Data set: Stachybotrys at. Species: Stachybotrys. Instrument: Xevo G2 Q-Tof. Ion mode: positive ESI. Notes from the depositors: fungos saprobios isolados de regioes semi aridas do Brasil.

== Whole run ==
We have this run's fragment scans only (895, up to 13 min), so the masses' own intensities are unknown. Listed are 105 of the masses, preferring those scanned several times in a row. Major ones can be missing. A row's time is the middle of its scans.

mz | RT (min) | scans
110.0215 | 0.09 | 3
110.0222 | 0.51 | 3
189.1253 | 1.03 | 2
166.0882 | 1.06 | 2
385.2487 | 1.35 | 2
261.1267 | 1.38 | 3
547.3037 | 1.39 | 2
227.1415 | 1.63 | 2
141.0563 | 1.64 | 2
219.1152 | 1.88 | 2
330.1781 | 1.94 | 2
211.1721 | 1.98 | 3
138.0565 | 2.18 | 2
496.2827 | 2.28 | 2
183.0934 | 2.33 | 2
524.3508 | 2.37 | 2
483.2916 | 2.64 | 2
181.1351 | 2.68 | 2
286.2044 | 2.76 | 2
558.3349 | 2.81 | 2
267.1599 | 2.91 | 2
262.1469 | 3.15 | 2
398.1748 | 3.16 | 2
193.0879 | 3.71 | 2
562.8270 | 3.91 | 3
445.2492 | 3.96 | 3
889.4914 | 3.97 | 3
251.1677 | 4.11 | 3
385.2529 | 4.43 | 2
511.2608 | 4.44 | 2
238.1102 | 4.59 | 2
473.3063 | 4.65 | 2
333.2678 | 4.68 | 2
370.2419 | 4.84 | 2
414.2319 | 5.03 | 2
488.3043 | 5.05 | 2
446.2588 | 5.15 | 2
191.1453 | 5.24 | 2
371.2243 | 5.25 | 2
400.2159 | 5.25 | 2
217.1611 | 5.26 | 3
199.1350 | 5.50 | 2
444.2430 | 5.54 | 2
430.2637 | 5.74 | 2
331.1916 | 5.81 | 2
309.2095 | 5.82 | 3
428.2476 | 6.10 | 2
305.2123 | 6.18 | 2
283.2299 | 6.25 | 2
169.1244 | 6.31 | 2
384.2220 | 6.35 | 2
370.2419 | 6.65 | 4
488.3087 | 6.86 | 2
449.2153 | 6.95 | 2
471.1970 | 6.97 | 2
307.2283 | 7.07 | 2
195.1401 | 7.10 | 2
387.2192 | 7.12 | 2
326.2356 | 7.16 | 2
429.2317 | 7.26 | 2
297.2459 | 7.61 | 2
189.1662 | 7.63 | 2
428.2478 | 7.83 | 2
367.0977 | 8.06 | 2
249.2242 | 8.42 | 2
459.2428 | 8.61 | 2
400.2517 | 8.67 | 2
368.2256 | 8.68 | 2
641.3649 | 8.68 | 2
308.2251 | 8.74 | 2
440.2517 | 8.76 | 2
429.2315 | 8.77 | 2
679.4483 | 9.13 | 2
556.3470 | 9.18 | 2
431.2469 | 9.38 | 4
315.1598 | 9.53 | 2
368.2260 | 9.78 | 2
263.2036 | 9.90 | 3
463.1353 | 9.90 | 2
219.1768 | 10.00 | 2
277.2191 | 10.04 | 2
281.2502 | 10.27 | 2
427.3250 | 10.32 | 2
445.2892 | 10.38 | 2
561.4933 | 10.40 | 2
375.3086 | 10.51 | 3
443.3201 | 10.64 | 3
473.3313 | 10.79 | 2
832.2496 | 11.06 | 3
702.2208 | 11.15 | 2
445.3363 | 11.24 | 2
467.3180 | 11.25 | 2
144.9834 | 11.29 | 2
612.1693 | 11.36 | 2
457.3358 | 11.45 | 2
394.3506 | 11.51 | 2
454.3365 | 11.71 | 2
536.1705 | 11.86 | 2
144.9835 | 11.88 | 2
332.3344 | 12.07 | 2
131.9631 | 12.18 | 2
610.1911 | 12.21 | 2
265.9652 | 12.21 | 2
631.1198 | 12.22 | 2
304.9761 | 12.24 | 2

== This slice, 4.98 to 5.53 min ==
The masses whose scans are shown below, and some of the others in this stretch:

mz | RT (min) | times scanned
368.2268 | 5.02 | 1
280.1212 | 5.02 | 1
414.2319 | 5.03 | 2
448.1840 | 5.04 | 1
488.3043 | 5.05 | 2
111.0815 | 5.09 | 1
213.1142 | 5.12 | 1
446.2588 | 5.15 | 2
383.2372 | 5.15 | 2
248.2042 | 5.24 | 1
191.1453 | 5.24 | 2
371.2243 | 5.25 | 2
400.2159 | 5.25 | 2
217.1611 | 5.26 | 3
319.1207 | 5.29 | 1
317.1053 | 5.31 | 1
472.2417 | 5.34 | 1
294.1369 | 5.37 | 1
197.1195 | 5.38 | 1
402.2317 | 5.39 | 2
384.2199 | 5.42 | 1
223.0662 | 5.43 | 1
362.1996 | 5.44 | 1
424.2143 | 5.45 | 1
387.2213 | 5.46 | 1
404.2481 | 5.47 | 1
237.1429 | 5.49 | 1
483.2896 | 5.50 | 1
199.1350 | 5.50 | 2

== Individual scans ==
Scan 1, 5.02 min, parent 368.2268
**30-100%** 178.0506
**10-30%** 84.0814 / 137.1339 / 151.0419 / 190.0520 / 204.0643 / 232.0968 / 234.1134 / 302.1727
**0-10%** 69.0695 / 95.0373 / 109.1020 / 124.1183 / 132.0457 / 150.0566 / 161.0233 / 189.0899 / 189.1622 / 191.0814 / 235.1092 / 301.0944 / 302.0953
Tentative formulas, best first: C23H30NO3+ 0.52. Top candidate: [M+H]+ of C23H29NO3. Under C23H30NO3+: fragments: 302.1727 C18H24NO3+, 234.1134 C13H16NO3+, 232.0968 C13H14NO3+, 204.0643 C11H10NO3+, 189.1622 C14H21+, 189.0899 C12H13O2+, 178.0506 C9H8NO3+, 161.0233 C9H5O3+, 109.1020 C8H13+, 84.0814 C5H10N+, 69.0695 C5H9+.

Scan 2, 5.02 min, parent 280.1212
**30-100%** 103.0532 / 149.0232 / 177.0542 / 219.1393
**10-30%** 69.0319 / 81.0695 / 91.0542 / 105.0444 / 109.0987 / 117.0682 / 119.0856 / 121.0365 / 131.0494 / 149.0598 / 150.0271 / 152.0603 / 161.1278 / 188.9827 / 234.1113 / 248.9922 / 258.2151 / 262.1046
C14H18NO5+; most likely C14H17NO5 as [M+H]+. No structure assigned.

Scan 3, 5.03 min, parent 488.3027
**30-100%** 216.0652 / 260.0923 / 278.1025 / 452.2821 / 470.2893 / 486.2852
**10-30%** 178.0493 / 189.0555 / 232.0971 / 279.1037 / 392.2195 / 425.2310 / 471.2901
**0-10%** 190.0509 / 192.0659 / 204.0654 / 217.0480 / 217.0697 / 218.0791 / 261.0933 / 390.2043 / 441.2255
C28H42NO6+; most likely C28H41NO6 as [M+H]+. No structure assigned.
Assigned peaks:
178.0493 C9H8NO3+
189.0555 C11H9O3+
192.0659 C10H10NO3+
204.0654 C11H10NO3+
216.0652 C12H10NO3+
217.0480 C12H9O4+
232.0971 C13H14NO3+
260.0923 C14H14NO4+
278.1025 C14H16NO5+
390.2043 C25H28NO3+
392.2195 C25H30NO3+
425.2310 C26H33O5+
470.2893 C28H40NO5+ loss of H2O

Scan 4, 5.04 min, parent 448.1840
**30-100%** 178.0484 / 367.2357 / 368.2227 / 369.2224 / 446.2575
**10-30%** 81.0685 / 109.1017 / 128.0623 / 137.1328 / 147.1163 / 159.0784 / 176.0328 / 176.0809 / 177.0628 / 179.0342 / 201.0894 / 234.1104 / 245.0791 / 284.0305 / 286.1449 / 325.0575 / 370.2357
Neutral losses: SO3 to 368.2227. Small ions: 147.1163 C11H15+, 137.1328 C10H17+, 109.1017 C8H13+.

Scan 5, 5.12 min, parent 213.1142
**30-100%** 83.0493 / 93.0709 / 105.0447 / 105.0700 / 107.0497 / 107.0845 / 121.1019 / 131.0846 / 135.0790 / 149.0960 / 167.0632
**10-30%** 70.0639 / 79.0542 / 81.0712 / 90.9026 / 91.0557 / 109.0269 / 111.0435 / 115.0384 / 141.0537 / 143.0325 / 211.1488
Neutral losses: CH2O2 + H2O to 149.0960. Small ions: 121.1019 C9H13+, 107.0497 C7H7O+, 105.0700 C8H9+, 79.0542 C6H7+, 70.0639 C4H8N+.

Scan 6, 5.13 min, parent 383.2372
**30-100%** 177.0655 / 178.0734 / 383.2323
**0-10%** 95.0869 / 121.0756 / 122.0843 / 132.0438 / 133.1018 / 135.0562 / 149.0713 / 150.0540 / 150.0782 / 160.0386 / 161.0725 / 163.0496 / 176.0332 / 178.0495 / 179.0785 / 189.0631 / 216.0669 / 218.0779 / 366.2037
C23H31N2O3+; most likely C23H30N2O3 as [M+H]+. No structure assigned. Likely class: Isoindoles and derivatives.
Assigned peaks:
132.0438 C8H6NO+
149.0713 C8H9N2O+
150.0540 C8H8NO2+
163.0496 C8H7N2O2+
176.0332 C9H6NO3+
177.0655 C9H9N2O2+
178.0495 C9H8NO3+
178.0734 C9H10N2O2+•
383.2323 precursor

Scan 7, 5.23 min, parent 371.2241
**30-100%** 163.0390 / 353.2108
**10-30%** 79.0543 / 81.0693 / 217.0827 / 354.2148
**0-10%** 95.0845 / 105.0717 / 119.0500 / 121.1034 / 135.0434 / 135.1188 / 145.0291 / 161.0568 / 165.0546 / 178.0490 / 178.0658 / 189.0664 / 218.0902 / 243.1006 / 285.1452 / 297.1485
Ion formula C23H31O4+; adduct and structure open.
Possible structures (probability):
Daurichromenic acid, CC(C)=CCCC(C)=CCCC1(C)C=Cc2c(cc(C)c(C(=O)O)c2O)O1 as [M+H]+ (0.10)
CC(C)=CCCC(C)=CCCC1(C)Oc2c(C=O)c(CO)cc(O)c2CC1O as [M+H-H2O]+ (0.10)
none of these (0.80)
Assigned peaks:
79.0543 C6H7+
81.0693 C6H9+
95.0845 C7H11+
135.0434 C8H7O2+
145.0291 C9H5O2+
163.0390 C9H7O3+
165.0546 C9H9O3+
243.1006 C15H15O3+
297.1485 C19H21O3+ loss of C4H10O
353.2108 C23H29O3+ loss of H2O

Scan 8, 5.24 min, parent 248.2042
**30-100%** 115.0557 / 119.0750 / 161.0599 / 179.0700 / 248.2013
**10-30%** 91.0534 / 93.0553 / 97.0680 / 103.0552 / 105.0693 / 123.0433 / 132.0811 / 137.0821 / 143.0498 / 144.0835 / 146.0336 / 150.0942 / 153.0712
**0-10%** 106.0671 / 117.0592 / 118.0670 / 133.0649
Ion formula probably C16H26NO+. Some main peaks are unassigned, so the spectrum may be mixed.

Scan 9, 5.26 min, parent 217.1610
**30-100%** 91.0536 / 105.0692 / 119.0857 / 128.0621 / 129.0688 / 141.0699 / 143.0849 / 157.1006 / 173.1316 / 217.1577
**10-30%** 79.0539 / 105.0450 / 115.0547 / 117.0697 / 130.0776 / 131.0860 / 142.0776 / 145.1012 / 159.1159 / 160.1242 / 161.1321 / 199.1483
Ion formula C15H21O+; adduct and structure open. Likely class: Prenol lipids.
Assigned peaks:
79.0539 C6H7+
91.0536 C7H7+
105.0692 C8H9+
115.0547 C9H7+
117.0697 C9H9+
119.0857 C9H11+ loss of C6H10O
128.0621 C10H8+•
129.0688 C10H9+ loss of C5H12O
130.0776 C10H10+•
131.0860 C10H11+ loss of C5H10O
142.0776 C11H10+•
143.0849 C11H11+ loss of C4H10O
145.1012 C11H13+ loss of C4H8O
157.1006 C12H13+ loss of C3H8O
159.1159 C12H15+ loss of C3H6O
160.1242 C12H16+•
161.1321 C12H17+ loss of C3H4O
173.1316 C13H17+ loss of C2H4O
199.1483 C15H19+ loss of H2O
217.1577 precursor

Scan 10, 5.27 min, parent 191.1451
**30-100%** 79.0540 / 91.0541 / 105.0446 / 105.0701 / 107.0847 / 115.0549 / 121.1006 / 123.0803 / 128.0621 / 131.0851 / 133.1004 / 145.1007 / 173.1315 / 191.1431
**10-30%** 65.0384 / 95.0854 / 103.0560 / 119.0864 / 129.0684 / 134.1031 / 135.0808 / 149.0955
Ion formula C13H19O+; adduct and structure open.
Assigned peaks:
65.0384 C5H5+
79.0540 C6H7+
91.0541 C7H7+
95.0854 C7H11+ loss of C6H8O
105.0701 C8H9+ loss of C5H10O
107.0847 C8H11+ loss of C5H8O
119.0864 C9H11+ loss of C4H8O
121.1006 C9H13+ loss of C4H6O
123.0803 C8H11O+ loss of C5H8
131.0851 C10H11+ loss of C3H8O
133.1004 C10H13+ loss of C3H6O
135.0808 C9H11O+ loss of C4H8
145.1007 C11H13+ loss of C2H6O
149.0955 C10H13O+ loss of C3H6
173.1315 C13H17+ loss of H2O
191.1431 precursor

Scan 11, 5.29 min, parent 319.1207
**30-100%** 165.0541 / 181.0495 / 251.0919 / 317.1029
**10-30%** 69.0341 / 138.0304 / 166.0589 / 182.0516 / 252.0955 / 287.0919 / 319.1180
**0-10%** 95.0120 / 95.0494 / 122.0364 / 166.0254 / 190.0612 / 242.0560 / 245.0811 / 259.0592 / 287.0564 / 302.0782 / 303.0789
Level 3: C17H18O6 | [M+H]+ | Dechlorogriseofulvin or isomer | COC1=CC(=O)CC(C)C12Oc1cc(OC)cc(OC)c1C2=O. Belongs to Benzofurans.
Assigned peaks:
95.0120 C5H3O2+
95.0494 C6H7O+
138.0304 C7H6O3+•
165.0541 C9H9O3+
181.0495 C9H9O4+
245.0811 C14H13O4+ loss of C3H6O2
251.0919 C13H15O5+ loss of C4H4O
287.0919 C16H15O5+ loss of CH4O
319.1180 precursor

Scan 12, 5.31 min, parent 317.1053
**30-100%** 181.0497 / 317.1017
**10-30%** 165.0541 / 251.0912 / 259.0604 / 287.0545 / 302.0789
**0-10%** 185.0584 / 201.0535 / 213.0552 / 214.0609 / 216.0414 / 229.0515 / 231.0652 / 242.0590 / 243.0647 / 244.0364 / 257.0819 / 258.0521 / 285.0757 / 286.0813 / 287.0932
C17H17O6+; most likely C17H16O6 as [M+H]+. No structure assigned.
Possible structures for C17H16O6 [M+H]+ (probability):
Dechlorodehydrogriseofulvin, COC1=CC(=O)C=C(C)C12Oc1cc(OC)cc(OC)c1C2=O (0.12)
none of these (0.88)
Assigned peaks:
165.0541 C9H9O3+
181.0497 C9H9O4+
185.0584 C12H9O2+
201.0535 C12H9O3+
213.0552 C13H9O3+
214.0609 C13H10O3+•
216.0414 C12H8O4+•
231.0652 C13H11O4+ loss of C4H6O2
243.0647 C14H11O4+ loss of C3H6O2
244.0364 C13H8O5+•
251.0912 C13H15O5+ loss of C4H2O
257.0819 C15H13O4+ loss of C2H4O2
258.0521 C14H10O5+•
259.0604 C14H11O5+ loss of C3H6O
285.0757 C16H13O5+ loss of CH4O
286.0813 C16H14O5+•
287.0545 C15H11O6+ loss of C2H6
302.0789 C16H14O6+•
317.1017 precursor

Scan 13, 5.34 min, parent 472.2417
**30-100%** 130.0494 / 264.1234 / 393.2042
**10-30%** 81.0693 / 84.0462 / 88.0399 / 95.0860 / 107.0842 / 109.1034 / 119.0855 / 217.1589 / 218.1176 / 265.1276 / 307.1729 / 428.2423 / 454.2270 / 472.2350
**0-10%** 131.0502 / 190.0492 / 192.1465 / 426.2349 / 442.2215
Ion formula probably C23H38NO7S+.
Assigned peaks:
81.0693 C6H9+
88.0399 C3H6NO2+
95.0860 C7H11+
107.0842 C8H11+
119.0855 C9H11+
130.0494 C5H8NO3+
190.0492 C10H8NO3+
217.1589 C15H21O+
218.1176 C13H16NO2+
264.1234 C14H18NO4+
454.2270 C23H36NO6S+ loss of H2O
472.2350 precursor

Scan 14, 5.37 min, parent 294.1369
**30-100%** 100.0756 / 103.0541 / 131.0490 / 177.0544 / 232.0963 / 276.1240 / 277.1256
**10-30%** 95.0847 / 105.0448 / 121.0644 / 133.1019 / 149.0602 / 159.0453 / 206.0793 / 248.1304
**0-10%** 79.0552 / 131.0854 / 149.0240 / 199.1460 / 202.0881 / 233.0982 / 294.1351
C15H20NO5+; most likely C15H19NO5 as [M+H]+. No structure assigned.
Assigned peaks:
79.0552 C6H7+
95.0847 C7H11+
100.0756 C5H10NO+
103.0541 C8H7+
121.0644 C8H9O+
131.0490 C9H7O+
131.0854 C10H11+
133.1019 C10H13+
149.0240 C8H5O3+
149.0602 C9H9O2+
177.0544 C10H9O3+
206.0793 C11H12NO3+ loss of C4H8O2
232.0963 C13H14NO3+ loss of C2H6O2
276.1240 C15H18NO4+ loss of H2O
294.1351 precursor

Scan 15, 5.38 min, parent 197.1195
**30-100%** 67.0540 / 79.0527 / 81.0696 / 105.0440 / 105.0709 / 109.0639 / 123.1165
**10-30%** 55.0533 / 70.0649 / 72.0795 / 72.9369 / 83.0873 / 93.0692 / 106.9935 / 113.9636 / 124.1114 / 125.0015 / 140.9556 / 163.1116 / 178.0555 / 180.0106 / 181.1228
Neutral losses: C2H2O3 to 123.1165.

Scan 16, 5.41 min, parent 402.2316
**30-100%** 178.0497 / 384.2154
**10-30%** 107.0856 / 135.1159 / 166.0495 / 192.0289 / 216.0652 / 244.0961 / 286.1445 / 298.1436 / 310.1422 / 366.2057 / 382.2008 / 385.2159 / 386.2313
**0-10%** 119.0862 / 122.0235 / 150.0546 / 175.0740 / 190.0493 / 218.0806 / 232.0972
C23H32NO5+; most likely C23H31NO5 as [M+H]+. No structure assigned.
Assigned peaks:
107.0856 C8H11+
119.0862 C9H11+
122.0235 C6H4NO2+
135.1159 C10H15+
150.0546 C8H8NO2+
166.0495 C8H8NO3+
175.0740 C11H11O2+
178.0497 C9H8NO3+
190.0493 C10H8NO3+
192.0289 C9H6NO4+
216.0652 C12H10NO3+
218.0806 C12H12NO3+
232.0972 C13H14NO3+
244.0961 C14H14NO3+
286.1445 C17H20NO3+
298.1436 C18H20NO3+
366.2057 C23H28NO3+ loss of 2 H2O
384.2154 C23H30NO4+ loss of H2O

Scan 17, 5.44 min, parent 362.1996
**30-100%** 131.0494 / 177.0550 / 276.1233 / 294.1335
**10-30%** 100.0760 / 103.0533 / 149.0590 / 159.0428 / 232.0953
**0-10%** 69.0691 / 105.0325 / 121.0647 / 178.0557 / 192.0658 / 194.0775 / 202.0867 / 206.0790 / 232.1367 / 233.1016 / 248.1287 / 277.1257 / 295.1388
C20H28NO5+; most likely C20H27NO5 as [M+H]+. No structure assigned.
Possible structures for C20H27NO5 [M+H]+ (probability):
CC(=O)c1ccc(OCC(=O)NC2COCCC2OCC=C(C)C)cc1 (0.07)
CC(=O)c1ccc(OCC(=O)NC2CCOCC2OCC=C(C)C)cc1 (0.05)
none of these (0.88)
Assigned peaks:
69.0691 C5H9+
100.0760 C5H10NO+
103.0533 C8H7+
105.0325 C7H5O+
121.0647 C8H9O+
131.0494 C9H7O+
149.0590 C9H9O2+
159.0428 C10H7O2+
177.0550 C10H9O3+
192.0658 C10H10NO3+
202.0867 C12H12NO2+
232.0953 C13H14NO3+
276.1233 C15H18NO4+ loss of C5H10O
294.1335 C15H20NO5+ loss of C5H8

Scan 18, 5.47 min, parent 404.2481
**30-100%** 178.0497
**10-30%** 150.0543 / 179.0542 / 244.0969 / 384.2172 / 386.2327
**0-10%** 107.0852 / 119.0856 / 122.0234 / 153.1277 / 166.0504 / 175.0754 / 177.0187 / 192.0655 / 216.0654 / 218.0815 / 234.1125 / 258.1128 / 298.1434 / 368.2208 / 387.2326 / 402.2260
C23H34NO5+; most likely C23H33NO5 as [M+H]+. No structure assigned.
Possible structures for C23H33NO5 [M+H]+ (probability):
Chartarutine A, CC(=CCc1c(O)cc2c(c1O)CNC2=O)CCC=C(C)CCC(O)C(C)(C)O (0.17)
CC(=CCCC1(C)Oc2c(c(O)cc3c2CNC3=O)CC1O)CCCC(C)(C)O (0.07)
none of these (0.76)
Assigned peaks:
107.0852 C8H11+
119.0856 C9H11+
122.0234 C6H4NO2+
150.0543 C8H8NO2+
153.1277 C10H17O+
166.0504 C8H8NO3+
175.0754 C11H11O2+
177.0187 C9H5O4+
178.0497 C9H8NO3+
192.0655 C10H10NO3+
216.0654 C12H10NO3+
218.0815 C12H12NO3+
234.1125 C13H16NO3+
244.0969 C14H14NO3+
258.1128 C15H16NO3+
368.2208 C23H30NO3+ loss of 2 H2O
386.2327 C23H32NO4+ loss of H2O

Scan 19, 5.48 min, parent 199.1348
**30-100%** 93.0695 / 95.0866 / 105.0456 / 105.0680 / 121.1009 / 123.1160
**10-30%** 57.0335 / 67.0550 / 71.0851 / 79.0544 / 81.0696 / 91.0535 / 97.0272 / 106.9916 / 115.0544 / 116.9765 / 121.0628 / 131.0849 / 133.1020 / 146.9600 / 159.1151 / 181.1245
C11H19O3+; most likely C11H18O3 as [M+H]+. No structure assigned.

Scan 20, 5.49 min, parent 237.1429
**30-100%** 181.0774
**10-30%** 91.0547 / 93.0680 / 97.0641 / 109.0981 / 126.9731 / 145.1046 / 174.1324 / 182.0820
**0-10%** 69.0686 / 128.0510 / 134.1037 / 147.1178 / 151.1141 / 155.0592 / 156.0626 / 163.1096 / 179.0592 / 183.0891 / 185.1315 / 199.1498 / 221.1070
Neutral losses: C4H8 to 181.0774. Small ions: 91.0547 C7H7+.

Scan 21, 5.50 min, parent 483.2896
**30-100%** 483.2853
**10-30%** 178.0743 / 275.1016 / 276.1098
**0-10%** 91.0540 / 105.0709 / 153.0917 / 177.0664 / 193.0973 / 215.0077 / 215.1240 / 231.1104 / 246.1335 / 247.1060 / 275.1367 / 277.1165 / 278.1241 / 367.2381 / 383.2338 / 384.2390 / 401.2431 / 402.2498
Tentative formulas, best first: C28H39N2O5+ 0.31. Small ions: 153.0917 C9H13O2+, 91.0540 C7H7+.

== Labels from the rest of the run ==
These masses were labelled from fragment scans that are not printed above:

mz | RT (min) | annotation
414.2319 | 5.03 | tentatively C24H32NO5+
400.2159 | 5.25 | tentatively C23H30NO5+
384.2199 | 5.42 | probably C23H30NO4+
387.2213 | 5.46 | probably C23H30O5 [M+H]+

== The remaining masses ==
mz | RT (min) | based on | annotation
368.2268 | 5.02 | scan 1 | unknown
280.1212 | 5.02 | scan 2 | probably C14H17NO5 [M+H]+
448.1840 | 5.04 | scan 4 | unknown
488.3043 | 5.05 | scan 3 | probably C28H41NO6 [M+H]+
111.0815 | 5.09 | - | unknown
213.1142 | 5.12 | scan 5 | unknown
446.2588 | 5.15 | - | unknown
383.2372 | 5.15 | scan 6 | probably C23H30N2O3 [M+H]+
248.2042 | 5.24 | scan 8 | tentatively C16H26NO+ (the spectrum may be mixed)
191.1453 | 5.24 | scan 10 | C13H19O+
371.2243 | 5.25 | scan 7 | C23H31O4+
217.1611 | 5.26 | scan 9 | C15H21O+
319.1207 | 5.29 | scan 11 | tentatively Dechlorogriseofulvin or an isomer, C17H18O6 [M+H]+
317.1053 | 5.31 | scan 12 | probably C17H16O6 [M+H]+
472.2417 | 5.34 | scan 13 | tentatively C23H38NO7S+
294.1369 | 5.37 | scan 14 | probably C15H19NO5 [M+H]+
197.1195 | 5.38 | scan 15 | unknown
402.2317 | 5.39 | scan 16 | probably C23H31NO5 [M+H]+
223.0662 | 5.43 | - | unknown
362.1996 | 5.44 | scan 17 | probably C20H27NO5 [M+H]+
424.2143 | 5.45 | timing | probably [M+Na]+ of the molecule that gives 402.2317 (C23H31NO5)
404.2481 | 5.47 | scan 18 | probably C23H33NO5 [M+H]+
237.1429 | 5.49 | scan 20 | unknown
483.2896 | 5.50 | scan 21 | unknown
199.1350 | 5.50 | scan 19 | probably C11H18O3 [M+H]+

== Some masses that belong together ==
- At 5.39 min, 2 masses probably come from one molecule, C23H31NO5: 402.2317 [M+H]+ and 424.2143 [M+Na]+.